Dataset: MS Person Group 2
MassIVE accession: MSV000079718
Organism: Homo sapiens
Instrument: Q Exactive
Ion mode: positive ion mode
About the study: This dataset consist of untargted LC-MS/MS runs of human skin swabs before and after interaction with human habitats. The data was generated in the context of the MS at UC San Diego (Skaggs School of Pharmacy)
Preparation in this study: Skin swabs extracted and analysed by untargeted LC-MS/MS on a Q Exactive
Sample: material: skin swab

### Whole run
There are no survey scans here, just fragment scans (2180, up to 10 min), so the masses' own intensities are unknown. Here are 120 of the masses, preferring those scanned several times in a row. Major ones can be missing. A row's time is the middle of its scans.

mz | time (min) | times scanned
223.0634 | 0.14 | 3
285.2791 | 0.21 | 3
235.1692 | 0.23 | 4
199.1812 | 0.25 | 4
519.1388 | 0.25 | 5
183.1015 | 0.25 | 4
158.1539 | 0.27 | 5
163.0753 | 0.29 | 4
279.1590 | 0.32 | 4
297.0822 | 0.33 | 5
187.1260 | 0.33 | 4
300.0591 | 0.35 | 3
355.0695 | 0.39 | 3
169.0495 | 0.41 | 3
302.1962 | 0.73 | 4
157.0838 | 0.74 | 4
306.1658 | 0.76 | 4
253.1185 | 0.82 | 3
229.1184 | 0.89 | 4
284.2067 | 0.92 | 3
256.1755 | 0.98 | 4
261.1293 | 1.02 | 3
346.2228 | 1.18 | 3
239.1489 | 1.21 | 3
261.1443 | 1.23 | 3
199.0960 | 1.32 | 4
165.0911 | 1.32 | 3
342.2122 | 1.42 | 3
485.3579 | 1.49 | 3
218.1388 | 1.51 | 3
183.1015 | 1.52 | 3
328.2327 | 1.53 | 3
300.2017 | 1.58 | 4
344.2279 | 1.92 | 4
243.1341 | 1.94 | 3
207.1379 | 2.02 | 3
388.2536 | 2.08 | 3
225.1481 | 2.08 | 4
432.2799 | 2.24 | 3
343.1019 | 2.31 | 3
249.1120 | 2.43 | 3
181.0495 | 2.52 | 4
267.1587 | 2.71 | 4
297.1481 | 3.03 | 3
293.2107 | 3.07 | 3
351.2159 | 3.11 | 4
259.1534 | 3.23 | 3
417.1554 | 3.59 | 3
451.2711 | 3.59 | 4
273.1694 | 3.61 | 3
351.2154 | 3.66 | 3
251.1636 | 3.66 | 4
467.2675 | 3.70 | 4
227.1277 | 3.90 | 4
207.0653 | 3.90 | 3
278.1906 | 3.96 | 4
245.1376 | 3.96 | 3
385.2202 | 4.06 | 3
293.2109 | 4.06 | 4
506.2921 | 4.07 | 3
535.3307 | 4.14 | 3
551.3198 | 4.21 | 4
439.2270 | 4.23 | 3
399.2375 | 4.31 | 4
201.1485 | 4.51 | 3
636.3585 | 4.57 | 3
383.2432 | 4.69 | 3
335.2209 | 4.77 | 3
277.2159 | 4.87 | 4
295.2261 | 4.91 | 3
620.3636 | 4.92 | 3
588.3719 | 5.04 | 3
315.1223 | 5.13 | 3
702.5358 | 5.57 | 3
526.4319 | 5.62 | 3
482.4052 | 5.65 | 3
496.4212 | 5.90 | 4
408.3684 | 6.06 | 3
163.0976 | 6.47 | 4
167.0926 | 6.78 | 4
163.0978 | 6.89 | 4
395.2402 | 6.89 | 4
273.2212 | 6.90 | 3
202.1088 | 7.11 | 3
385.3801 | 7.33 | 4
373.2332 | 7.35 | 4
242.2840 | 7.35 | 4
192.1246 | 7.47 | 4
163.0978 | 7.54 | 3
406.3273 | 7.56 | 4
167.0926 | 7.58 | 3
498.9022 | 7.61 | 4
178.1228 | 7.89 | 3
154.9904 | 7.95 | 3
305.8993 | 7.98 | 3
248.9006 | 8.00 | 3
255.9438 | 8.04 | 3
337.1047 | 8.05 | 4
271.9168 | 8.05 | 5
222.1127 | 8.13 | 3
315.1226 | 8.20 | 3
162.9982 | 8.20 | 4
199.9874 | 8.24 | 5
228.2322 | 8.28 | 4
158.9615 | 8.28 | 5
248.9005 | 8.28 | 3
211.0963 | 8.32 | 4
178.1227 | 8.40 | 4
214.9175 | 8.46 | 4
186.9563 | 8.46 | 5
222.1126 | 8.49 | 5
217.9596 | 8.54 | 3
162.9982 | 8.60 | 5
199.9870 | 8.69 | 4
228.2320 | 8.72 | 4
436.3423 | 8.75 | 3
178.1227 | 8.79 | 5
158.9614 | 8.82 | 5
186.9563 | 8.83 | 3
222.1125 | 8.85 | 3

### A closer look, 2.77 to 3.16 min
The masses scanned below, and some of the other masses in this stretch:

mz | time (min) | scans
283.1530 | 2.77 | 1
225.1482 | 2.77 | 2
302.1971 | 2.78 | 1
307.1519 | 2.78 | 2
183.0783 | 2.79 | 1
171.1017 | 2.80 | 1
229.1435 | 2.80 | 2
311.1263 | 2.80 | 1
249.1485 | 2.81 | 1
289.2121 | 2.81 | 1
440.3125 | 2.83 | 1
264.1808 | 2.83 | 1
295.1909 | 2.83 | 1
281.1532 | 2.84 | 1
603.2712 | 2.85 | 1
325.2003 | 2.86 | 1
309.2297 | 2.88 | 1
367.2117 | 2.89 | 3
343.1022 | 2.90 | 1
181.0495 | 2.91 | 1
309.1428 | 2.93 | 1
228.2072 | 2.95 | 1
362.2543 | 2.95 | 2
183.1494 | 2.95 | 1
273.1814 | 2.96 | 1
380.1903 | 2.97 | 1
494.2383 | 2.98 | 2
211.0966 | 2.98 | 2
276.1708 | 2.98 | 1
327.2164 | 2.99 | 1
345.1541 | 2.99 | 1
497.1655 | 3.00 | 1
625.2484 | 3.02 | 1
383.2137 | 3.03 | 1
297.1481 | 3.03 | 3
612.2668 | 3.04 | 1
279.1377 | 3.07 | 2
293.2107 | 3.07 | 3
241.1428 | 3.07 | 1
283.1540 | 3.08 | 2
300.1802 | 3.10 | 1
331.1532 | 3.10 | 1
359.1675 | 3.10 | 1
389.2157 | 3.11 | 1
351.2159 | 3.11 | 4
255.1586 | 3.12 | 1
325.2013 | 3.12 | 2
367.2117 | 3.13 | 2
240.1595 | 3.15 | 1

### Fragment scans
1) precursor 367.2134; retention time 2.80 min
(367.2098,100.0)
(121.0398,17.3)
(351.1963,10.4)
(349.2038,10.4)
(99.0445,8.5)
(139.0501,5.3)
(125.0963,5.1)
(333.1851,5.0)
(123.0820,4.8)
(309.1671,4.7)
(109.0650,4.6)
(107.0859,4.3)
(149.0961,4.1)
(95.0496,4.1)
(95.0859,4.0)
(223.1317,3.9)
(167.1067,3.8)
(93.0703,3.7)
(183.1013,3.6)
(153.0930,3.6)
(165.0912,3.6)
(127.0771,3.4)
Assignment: Best ion formula, uncertain: C20H31O6+. A better scan would help confirm this.

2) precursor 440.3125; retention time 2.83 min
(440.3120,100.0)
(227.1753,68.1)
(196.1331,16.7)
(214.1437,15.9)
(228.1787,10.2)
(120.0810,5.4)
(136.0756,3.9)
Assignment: Fragments with one fitting formula: 120.0810 C8H10N+. Tentative formulas, best first: C23H42N3O5+, score 0.15.

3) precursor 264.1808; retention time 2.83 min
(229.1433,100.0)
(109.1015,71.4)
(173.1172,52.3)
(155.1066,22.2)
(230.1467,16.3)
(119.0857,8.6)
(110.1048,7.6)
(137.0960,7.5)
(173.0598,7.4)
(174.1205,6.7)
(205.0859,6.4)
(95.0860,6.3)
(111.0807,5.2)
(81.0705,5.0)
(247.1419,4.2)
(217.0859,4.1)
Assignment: Tentatively the lipid MG 9:1;O (C12H22O5, [M+NH4]+).
Annotated peaks: 229.1433: C12H21O4+ (H2O + NH3 lost); 173.1172: C9H17O3+ (C3H9NO2 lost); 155.1066: C9H15O2+; 137.0960: C9H13O+; 119.0857: C9H11+; 111.0807: C7H11O+; 109.1015: C8H13+; 95.0860: C7H11+; 81.0705: C6H9+

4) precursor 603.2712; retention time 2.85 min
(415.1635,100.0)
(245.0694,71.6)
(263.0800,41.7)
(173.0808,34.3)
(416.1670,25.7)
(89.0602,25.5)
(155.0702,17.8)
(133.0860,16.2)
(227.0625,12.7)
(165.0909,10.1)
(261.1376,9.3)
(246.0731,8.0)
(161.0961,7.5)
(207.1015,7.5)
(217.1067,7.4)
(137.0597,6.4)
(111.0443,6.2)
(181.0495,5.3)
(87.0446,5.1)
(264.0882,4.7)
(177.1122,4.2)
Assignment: Fragments with one fitting formula: 133.0860 C6H13O3+, 111.0443 C6H7O2+, 89.0602 C4H9O2+, 87.0446 C4H7O2+. Possible markers: 133.0860 (polyethylene glycol unit), 89.0602 (polyethylene glycol unit).

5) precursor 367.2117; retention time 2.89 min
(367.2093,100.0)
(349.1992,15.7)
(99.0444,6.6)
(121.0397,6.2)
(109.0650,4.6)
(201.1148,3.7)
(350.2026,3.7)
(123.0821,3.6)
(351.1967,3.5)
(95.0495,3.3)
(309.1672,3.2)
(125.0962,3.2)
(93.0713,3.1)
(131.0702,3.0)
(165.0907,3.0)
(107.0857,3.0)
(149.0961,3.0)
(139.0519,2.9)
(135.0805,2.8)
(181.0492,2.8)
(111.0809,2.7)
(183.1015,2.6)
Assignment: Best ion formula, uncertain: C18H32NaO6+.
Annotated peaks: 367.2093: C18H32NaO6+ (precursor); 349.1992: C18H30NaO5+ (H2O lost); 309.1672: C15H26NaO5+ (C3H6O lost); 183.1015: C10H15O3+; 181.0492: C9H9O4+; 165.0907: C10H13O2+; 149.0961: C10H13O+; 135.0805: C9H11O+; 131.0702: C6H11O3+; 125.0962: C8H13O+; 111.0809: C7H11O+; 109.0650: C7H9O+; 107.0857: C8H11+; 99.0444: C5H7O2+; 95.0495: C6H7O+

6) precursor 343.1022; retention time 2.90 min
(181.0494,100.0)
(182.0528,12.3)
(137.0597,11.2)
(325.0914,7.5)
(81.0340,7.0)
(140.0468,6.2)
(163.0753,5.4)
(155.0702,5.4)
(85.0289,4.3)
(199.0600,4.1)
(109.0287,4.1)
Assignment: Tentatively COc1cc(C(=O)OCC2OC(O)C(O)C(O)C2O)cc(OC)c1O or a related isomer (C15H20O10, [M+H-H2O]+).
Candidates for C15H20O10 [M+H-H2O]+, with the chance of each: COc1cc(C(=O)OCC2OC(O)C(O)C(O)C2O)cc(OC)c1O 0.38; Benzoic acid + 1O, 2MeO, O-Hex, COc1cc(C(=O)OC2OC(CO)C(O)C(O)C2O)cc(OC)c1O 0.06; not listed 0.56
Annotated peaks: 325.0914: C15H17O8+ (H2O lost); 199.0600: C9H11O5+; 181.0494: C9H9O4+; 163.0753: C10H11O2+; 155.0702: C8H11O3+; 137.0597: C8H9O2+; 109.0287: C6H5O2+; 85.0289: C4H5O2+; 81.0340: C5H5O+

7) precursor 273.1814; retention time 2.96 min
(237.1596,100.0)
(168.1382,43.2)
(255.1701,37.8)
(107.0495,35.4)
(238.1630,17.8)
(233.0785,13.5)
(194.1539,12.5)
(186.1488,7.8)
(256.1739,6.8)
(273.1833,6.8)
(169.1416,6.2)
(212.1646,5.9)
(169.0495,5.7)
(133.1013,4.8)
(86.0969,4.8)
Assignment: Best ion formula, uncertain: C13H25N2O4+.
Annotated peaks: 273.1833: C13H25N2O4+ (precursor); 255.1701: C13H23N2O3+ (H2O lost); 237.1596: C13H21N2O2+ (2 H2O lost); 212.1646: C12H22NO2+ (CH3NO2 lost); 194.1539: C12H20NO+ (CH5NO3 lost); 186.1488: C10H20NO2+ (C3H5NO2 lost); 168.1382: C10H18NO+; 133.1013: C10H13+; 107.0495: C7H7O+; 86.0969: C5H12N+

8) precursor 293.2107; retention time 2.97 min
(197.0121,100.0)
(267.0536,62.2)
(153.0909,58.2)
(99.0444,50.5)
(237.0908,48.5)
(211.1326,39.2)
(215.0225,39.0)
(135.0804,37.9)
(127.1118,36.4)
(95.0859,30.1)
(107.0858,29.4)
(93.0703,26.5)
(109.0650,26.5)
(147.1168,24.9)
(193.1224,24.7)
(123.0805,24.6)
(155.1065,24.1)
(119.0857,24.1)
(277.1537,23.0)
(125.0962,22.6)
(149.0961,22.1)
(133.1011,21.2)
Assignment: Likely formula C18H28O3 ([M+H]+, ion C18H29O3+).
Annotated peaks: 211.1326: C12H19O3+ (C6H10 lost); 193.1224: C12H17O2+; 155.1065: C9H15O2+; 153.0909: C9H13O2+; 149.0961: C10H13O+; 147.1168: C11H15+; 135.0804: C9H11O+; 133.1011: C10H13+; 127.1118: C8H15O+; 125.0962: C8H13O+; 123.0805: C8H11O+; 119.0857: C9H11+; 109.0650: C7H9O+; 107.0858: C8H11+; 99.0444: C5H7O2+; 95.0859: C7H11+; 93.0703: C7H9+

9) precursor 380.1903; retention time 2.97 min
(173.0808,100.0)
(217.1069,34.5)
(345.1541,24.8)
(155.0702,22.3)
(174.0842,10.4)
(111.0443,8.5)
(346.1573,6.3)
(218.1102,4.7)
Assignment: [M+NH4]+ of C16H26O9, probably O=C(O)CCCCC(=O)OCCOCCOC(=O)CCCCC(=O)O.
Candidates for C16H26O9 [M+NH4]+, with the chance of each: O=C(O)CCCCC(=O)OCCOCCOC(=O)CCCCC(=O)O 0.78; not listed 0.22
Annotated peaks: 345.1541: C16H25O8+ (H2O + NH3 lost); 217.1069: C10H17O5+ (piece *CCOCCOC(=O)CCCCC(=O)O); 173.0808: C8H13O4+ (piece *CCOC(=O)CCCCC(=O)O); 155.0702: C8H11O3+; 111.0443: C6H7O2+

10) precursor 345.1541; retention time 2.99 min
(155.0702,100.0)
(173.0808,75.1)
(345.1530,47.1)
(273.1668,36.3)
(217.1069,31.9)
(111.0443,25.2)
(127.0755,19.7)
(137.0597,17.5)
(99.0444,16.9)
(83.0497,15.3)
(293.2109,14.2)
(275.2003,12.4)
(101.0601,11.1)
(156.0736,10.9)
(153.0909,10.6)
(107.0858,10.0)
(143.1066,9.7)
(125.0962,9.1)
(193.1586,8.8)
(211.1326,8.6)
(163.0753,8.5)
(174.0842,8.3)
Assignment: Comes out with scan 9, and the two masses fit one molecule, C16H26O9, as [M+NH4]+ there and [M+H-H2O]+ here. The ion is then C16H25O8+.
Annotated peaks: 345.1530: C16H25O8+ (precursor); 217.1069: C10H17O5+; 211.1326: C12H19O3+; 193.1586: C13H21O+; 173.0808: C8H13O4+; 163.0753: C10H11O2+; 155.0702: C8H11O3+; 153.0909: C9H13O2+; 143.1066: C8H15O2+; 137.0597: C8H9O2+; 127.0755: C7H11O2+; 125.0962: C8H13O+; 111.0443: C6H7O2+; 107.0858: C8H11+; 101.0601: C5H9O2+; 99.0444: C5H7O2+; 83.0497: C5H7O+

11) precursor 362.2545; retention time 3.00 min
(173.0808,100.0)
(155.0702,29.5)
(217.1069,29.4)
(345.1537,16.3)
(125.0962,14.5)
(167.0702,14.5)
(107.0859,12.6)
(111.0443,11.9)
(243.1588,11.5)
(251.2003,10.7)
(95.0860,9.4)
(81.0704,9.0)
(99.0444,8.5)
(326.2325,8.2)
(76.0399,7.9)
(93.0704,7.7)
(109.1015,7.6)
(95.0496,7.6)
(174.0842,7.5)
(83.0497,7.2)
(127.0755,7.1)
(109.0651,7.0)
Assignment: Best ion formula, uncertain: C18H36NO6+. Another ion of the same compound would help confirm this.
Annotated peaks: 326.2325: C18H32NO4+ (2 H2O lost); 251.2003: C16H27O2+; 243.1588: C13H23O4+; 217.1069: C10H17O5+; 173.0808: C8H13O4+; 167.0702: C9H11O3+; 155.0702: C8H11O3+; 127.0755: C7H11O2+; 125.0962: C8H13O+; 111.0443: C6H7O2+; 109.1015: C8H13+; 109.0651: C7H9O+; 107.0859: C8H11+; 99.0444: C5H7O2+; 95.0860: C7H11+; 95.0496: C6H7O+; 93.0704: C7H9+; 83.0497: C5H7O+; 81.0704: C6H9+; 76.0399: C2H6NO2+

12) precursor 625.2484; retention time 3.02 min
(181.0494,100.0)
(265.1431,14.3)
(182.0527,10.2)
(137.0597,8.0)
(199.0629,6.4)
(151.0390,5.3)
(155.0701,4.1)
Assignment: Tentatively COc1cc(C(=O)OCC2OC(OC3CC4(C)COC(C)(C3)C4(O)C=CC(C)=CC(=O)O)C(O)C(O)C2O)cc(OC)c1O or a related isomer (C30H40O14, [M+H]+). Class: Tannins.
Annotated peaks: 265.1431: C15H21O4+; 181.0494: C9H9O4+; 155.0701: C8H11O3+; 151.0390: C8H7O3+; 137.0597: C8H9O2+

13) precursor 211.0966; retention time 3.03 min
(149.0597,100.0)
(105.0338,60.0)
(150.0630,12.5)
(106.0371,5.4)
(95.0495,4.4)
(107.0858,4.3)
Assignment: [M+H]+ of C11H14O4, probably 2-(2-Hydroxyethoxy)ethyl benzoate, O=C(OCCOCCO)c1ccccc1. Class: Benzene and substituted derivatives.
Candidates for C11H14O4 [M+H]+, with the chance of each: 2-(2-Hydroxyethoxy)ethyl benzoate, O=C(OCCOCCO)c1ccccc1 0.75; not listed 0.25
Annotated peaks: 149.0597: C9H9O2+ (piece *CCOC(=O)c1ccccc1); 107.0858: C8H11+; 105.0338: C7H5O+ benzoyl; 95.0495: C6H7O+

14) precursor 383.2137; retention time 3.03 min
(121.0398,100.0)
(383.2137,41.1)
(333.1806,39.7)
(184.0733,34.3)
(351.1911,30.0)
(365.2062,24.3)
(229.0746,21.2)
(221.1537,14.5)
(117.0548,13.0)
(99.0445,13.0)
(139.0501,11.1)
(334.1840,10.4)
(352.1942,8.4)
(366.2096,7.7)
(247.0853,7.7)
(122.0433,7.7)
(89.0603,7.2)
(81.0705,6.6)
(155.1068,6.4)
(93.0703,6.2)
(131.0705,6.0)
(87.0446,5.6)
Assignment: Fragments with one fitting formula: 155.1068 C9H15O2+, 139.0501 C6H7N2O2+, 131.0705 C6H11O3+, 117.0548 C5H9O3+, 99.0445 C5H7O2+, 93.0703 C7H9+, 89.0603 C4H9O2+, 87.0446 C4H7O2+, 81.0705 C6H9+.

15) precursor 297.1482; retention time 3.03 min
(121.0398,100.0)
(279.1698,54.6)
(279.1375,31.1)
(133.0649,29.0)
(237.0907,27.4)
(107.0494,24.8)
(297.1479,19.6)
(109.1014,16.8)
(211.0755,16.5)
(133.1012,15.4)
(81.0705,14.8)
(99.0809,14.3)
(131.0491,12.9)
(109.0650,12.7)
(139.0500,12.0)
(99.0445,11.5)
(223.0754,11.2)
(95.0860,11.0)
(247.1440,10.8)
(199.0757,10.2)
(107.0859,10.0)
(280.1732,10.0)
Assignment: Likely formula C19H20O3 ([M+H]+, ion C19H21O3+). A better scan would help confirm this.
Annotated peaks: 297.1479: C19H21O3+ (precursor); 279.1375: C19H19O2+ (H2O lost); 237.0907: C16H13O2+ (C3H8O lost); 223.0754: C15H11O2+ (C4H10O lost); 211.0755: C14H11O2+ (C5H10O lost); 199.0757: C13H11O2+ (C6H10O lost); 133.1012: C10H13+; 133.0649: C9H9O+; 131.0491: C9H7O+; 109.1014: C8H13+; 109.0650: C7H9O+; 107.0859: C8H11+; 107.0494: C7H7O+; 99.0809: C6H11O+; 99.0445: C5H7O2+; 95.0860: C7H11+; 81.0705: C6H9+

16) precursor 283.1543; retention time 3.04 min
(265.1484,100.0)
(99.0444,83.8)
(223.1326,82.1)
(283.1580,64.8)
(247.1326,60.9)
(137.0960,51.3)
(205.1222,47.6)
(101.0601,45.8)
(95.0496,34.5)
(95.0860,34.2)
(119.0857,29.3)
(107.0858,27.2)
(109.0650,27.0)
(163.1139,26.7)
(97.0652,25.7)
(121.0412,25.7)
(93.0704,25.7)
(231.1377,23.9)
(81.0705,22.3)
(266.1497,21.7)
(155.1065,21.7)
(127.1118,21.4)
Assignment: Mass differences fit 2 H2O to 247.1326, C2H4O2 to 223.1326, C6H10O4 to 137.0960. Fragments with one fitting formula: 127.1118 C8H15O+, 119.0857 C9H11+, 109.0650 C7H9O+, 107.0858 C8H11+, 101.0601 C5H9O2+, 99.0444 C5H7O2+, 97.0652 C6H9O+, 95.0860 C7H11+, 95.0496 C6H7O+, 93.0704 C7H9+, 81.0705 C6H9+.

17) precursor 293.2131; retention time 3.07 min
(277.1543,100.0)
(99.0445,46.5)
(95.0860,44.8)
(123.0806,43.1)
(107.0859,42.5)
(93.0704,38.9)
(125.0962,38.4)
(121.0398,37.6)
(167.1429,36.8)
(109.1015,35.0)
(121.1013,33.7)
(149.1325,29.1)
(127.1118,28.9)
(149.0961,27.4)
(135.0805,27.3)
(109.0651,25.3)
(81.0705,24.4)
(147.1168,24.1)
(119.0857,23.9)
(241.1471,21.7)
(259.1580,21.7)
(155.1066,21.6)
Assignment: The ion is C18H29O3+.
Annotated peaks: 167.1429: C11H19O+; 155.1066: C9H15O2+; 149.1325: C11H17+; 149.0961: C10H13O+; 147.1168: C11H15+; 135.0805: C9H11O+; 127.1118: C8H15O+; 125.0962: C8H13O+; 123.0806: C8H11O+; 121.1013: C9H13+; 119.0857: C9H11+; 109.1015: C8H13+; 109.0651: C7H9O+; 107.0859: C8H11+; 99.0445: C5H7O2+; 95.0860: C7H11+; 93.0704: C7H9+; 81.0705: C6H9+

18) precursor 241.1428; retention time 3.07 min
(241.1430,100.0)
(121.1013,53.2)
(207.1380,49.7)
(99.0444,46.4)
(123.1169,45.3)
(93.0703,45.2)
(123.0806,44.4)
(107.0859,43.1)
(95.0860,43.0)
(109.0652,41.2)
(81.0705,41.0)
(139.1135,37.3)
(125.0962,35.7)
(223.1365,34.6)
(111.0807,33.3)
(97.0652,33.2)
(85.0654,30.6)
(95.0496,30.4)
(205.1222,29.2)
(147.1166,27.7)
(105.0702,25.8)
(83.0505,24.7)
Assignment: Likely formula C13H20O4 ([M+H]+, ion C13H21O4+).
Annotated peaks: 241.1430: C13H21O4+ (precursor); 205.1222: C13H17O2+ (2 H2O lost); 147.1166: C11H15+ (C2H6O4 lost); 125.0962: C8H13O+; 123.1169: C9H15+; 123.0806: C8H11O+; 121.1013: C9H13+; 111.0807: C7H11O+; 109.0652: C7H9O+; 107.0859: C8H11+; 105.0702: C8H9+; 99.0444: C5H7O2+; 97.0652: C6H9O+; 95.0860: C7H11+; 95.0496: C6H7O+; 93.0703: C7H9+; 85.0654: C5H9O+; 81.0705: C6H9+

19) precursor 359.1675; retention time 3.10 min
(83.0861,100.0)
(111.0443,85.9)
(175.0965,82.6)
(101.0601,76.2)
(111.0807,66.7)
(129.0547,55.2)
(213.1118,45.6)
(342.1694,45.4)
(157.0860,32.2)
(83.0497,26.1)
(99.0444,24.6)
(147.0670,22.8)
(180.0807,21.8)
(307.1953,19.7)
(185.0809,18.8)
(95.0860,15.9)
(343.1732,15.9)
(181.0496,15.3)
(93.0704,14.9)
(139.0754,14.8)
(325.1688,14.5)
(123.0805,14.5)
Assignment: Fragments with one fitting formula: 157.0860 C8H13O3+, 129.0547 C6H9O3+, 123.0805 C8H11O+, 111.0807 C7H11O+, 111.0443 C6H7O2+, 101.0601 C5H9O2+, 99.0444 C5H7O2+, 95.0860 C7H11+, 93.0704 C7H9+, 83.0861 C6H11+, 83.0497 C5H7O+. Tentative formulas, best first: C15H28NaO8+, score 0.16.

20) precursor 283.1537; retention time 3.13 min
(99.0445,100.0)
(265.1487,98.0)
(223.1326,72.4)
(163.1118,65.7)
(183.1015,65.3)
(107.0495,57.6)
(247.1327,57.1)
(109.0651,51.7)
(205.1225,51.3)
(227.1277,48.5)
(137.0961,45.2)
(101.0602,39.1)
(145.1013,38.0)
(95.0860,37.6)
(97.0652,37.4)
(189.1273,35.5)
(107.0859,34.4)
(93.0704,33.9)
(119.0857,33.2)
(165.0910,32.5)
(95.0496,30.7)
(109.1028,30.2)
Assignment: Mass differences fit 2 H2O to 247.1327, C2H4O2 to 223.1326, C6H10O4 to 137.0961. Fragments with one fitting formula: 145.1013 C11H13+, 137.0961 C9H13O+, 119.0857 C9H11+, 109.0651 C7H9O+, 107.0859 C8H11+, 107.0495 C7H7O+, 101.0602 C5H9O2+, 99.0445 C5H7O2+, 97.0652 C6H9O+, 95.0860 C7H11+, 95.0496 C6H7O+, 93.0704 C7H9+.

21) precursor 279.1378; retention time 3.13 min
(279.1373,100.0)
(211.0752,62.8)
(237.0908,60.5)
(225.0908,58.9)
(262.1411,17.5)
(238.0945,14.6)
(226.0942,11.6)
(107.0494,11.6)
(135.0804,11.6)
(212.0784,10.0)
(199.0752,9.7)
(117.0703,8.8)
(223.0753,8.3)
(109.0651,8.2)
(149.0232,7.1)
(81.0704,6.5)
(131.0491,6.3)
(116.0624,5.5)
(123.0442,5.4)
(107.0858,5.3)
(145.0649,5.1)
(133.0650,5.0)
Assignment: Appears at about the same time as scan 15, and the two masses fit one molecule, C19H20O3, as [M+H]+ there and [M+H-H2O]+ here. Going by this scan only: Tentatively Oc1ccc2cc1Oc1ccc(cc1)CCC=CC=CC2 or a related isomer (C19H18O2, [M+H]+).
Candidates for C19H18O2 [M+H]+, with the chance of each: Oc1ccc2cc1Oc1ccc(cc1)CCC=CC=CC2 0.41; Oc1ccc2cc1-c1cc(ccc1O)CCC=CC=CC2 0.03; not listed 0.56
Annotated peaks: 279.1373: C19H19O2+ (precursor); 237.0908: C16H13O2+ (C3H6 lost); 225.0908: C15H13O2+ (C4H6 lost); 223.0753: C15H11O2+ (C4H8 lost); 211.0752: C14H11O2+ (C5H8 lost); 199.0752: C13H11O2+ (C6H8 lost); 145.0649: C10H9O+; 135.0804: C9H11O+; 133.0650: C9H9O+; 131.0491: C9H7O+; 123.0442: C7H7O2+; 117.0703: C9H9+; 109.0651: C7H9O+; 107.0858: C8H11+; 107.0494: C7H7O+; 81.0704: C6H9+

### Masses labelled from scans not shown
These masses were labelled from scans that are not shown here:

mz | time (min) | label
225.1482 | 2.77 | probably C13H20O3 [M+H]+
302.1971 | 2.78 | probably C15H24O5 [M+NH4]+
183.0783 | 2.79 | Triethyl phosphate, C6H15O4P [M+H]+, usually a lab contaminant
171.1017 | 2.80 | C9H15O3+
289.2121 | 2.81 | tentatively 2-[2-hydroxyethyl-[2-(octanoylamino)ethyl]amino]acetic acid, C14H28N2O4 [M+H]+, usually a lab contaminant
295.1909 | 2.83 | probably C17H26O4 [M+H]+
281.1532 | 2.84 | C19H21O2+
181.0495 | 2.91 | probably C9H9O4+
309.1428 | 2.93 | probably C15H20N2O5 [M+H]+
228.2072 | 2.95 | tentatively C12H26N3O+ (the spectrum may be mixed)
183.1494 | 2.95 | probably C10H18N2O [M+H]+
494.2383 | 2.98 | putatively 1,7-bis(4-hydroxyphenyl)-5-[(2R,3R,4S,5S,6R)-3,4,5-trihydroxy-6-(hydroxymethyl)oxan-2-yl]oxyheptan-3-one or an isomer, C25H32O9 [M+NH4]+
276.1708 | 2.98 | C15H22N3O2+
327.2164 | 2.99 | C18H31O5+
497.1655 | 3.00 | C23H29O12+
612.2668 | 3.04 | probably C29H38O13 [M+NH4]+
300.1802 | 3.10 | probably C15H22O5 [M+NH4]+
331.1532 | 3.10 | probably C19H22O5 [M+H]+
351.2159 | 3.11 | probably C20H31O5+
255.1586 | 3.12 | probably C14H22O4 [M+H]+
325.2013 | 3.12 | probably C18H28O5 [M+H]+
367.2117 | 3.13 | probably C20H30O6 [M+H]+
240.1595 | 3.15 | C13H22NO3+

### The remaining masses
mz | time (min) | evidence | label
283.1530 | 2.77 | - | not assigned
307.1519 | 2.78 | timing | probably [M+Na]+ of the molecule that gives 302.1971 (C15H24O5)
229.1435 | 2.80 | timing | probably [M+H-H2O]+ of the molecule that gives 264.1808 (tentatively MG 9:1;O)
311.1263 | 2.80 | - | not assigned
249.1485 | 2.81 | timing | probably [M+H-2H2O]+ of the molecule that gives 302.1971 (C15H24O5)
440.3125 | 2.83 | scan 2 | not assigned
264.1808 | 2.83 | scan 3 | tentatively MG 9:1;O, C12H22O5 [M+NH4]+
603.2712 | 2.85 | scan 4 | not assigned
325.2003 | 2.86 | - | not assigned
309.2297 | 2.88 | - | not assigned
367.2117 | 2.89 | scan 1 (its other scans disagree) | tentatively C20H31O6+
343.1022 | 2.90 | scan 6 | tentatively COc1cc(C(=O)OCC2OC(O)C(O)C(O)C2O)cc(OC)c1O or an isomer, C15H20O10 [M+H-H2O]+
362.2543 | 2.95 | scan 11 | tentatively C18H36NO6+
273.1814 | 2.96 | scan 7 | tentatively C13H25N2O4+
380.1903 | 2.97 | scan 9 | likely O=C(O)CCCCC(=O)OCCOCCOC(=O)CCCCC(=O)O, C16H26O9 [M+NH4]+, usually a lab contaminant
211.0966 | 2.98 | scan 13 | likely 2-(2-Hydroxyethoxy)ethyl benzoate, C11H14O4 [M+H]+, usually a lab contaminant
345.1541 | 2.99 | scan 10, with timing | probably [M+H-H2O]+ of the molecule that gives 380.1903 (likely O=C(O)CCCCC(=O)OCCOCCOC(=O)CCCCC(=O)O), usually a lab contaminant
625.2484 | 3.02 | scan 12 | tentatively COc1cc(C(=O)OCC2OC(OC3CC4(C)COC(C)(C3)C4(O)C=CC(C)=CC(=O)O)C(O)C(O)C2O)cc(OC)c1O or an isomer, C30H40O14 [M+H]+
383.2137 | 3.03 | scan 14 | not assigned
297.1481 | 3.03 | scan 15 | probably C19H20O3 [M+H]+
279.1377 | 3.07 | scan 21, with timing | tentatively Oc1ccc2cc1Oc1ccc(cc1)CCC=CC=CC2 or an isomer, C19H18O2 [M+H]+, though it may just be [M+H-H2O]+ of the molecule that gives 297.1481 (C19H20O3)
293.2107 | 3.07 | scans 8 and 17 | probably C18H28O3 [M+H]+
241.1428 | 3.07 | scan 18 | probably C13H20O4 [M+H]+
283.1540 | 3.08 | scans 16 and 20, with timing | probably [M+H]+ of the molecule that gives 300.1802 (C15H22O5)
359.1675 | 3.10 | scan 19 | not assigned
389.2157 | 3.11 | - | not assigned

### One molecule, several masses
- At 2.78 min, 3 masses probably come from one molecule, C15H24O5: 302.1971 [M+NH4]+, 307.1519 [M+Na]+ and 249.1485 [M+H-2H2O]+.
- At 2.83 min, 2 masses probably come from one molecule, tentatively MG 9:1;O (C12H22O5): 264.1808 [M+NH4]+ and 229.1435 [M+H-H2O]+.
- At 2.97 min, 2 masses probably come from one molecule, likely O=C(O)CCCCC(=O)OCCOCCOC(=O)CCCCC(=O)O (C16H26O9), usually a lab contaminant: 380.1903 [M+NH4]+ and 345.1541 [M+H-H2O]+.
- At 3.10 min, 2 masses probably come from one molecule, C15H22O5: 300.1802 [M+NH4]+ and 283.1540 [M+H]+.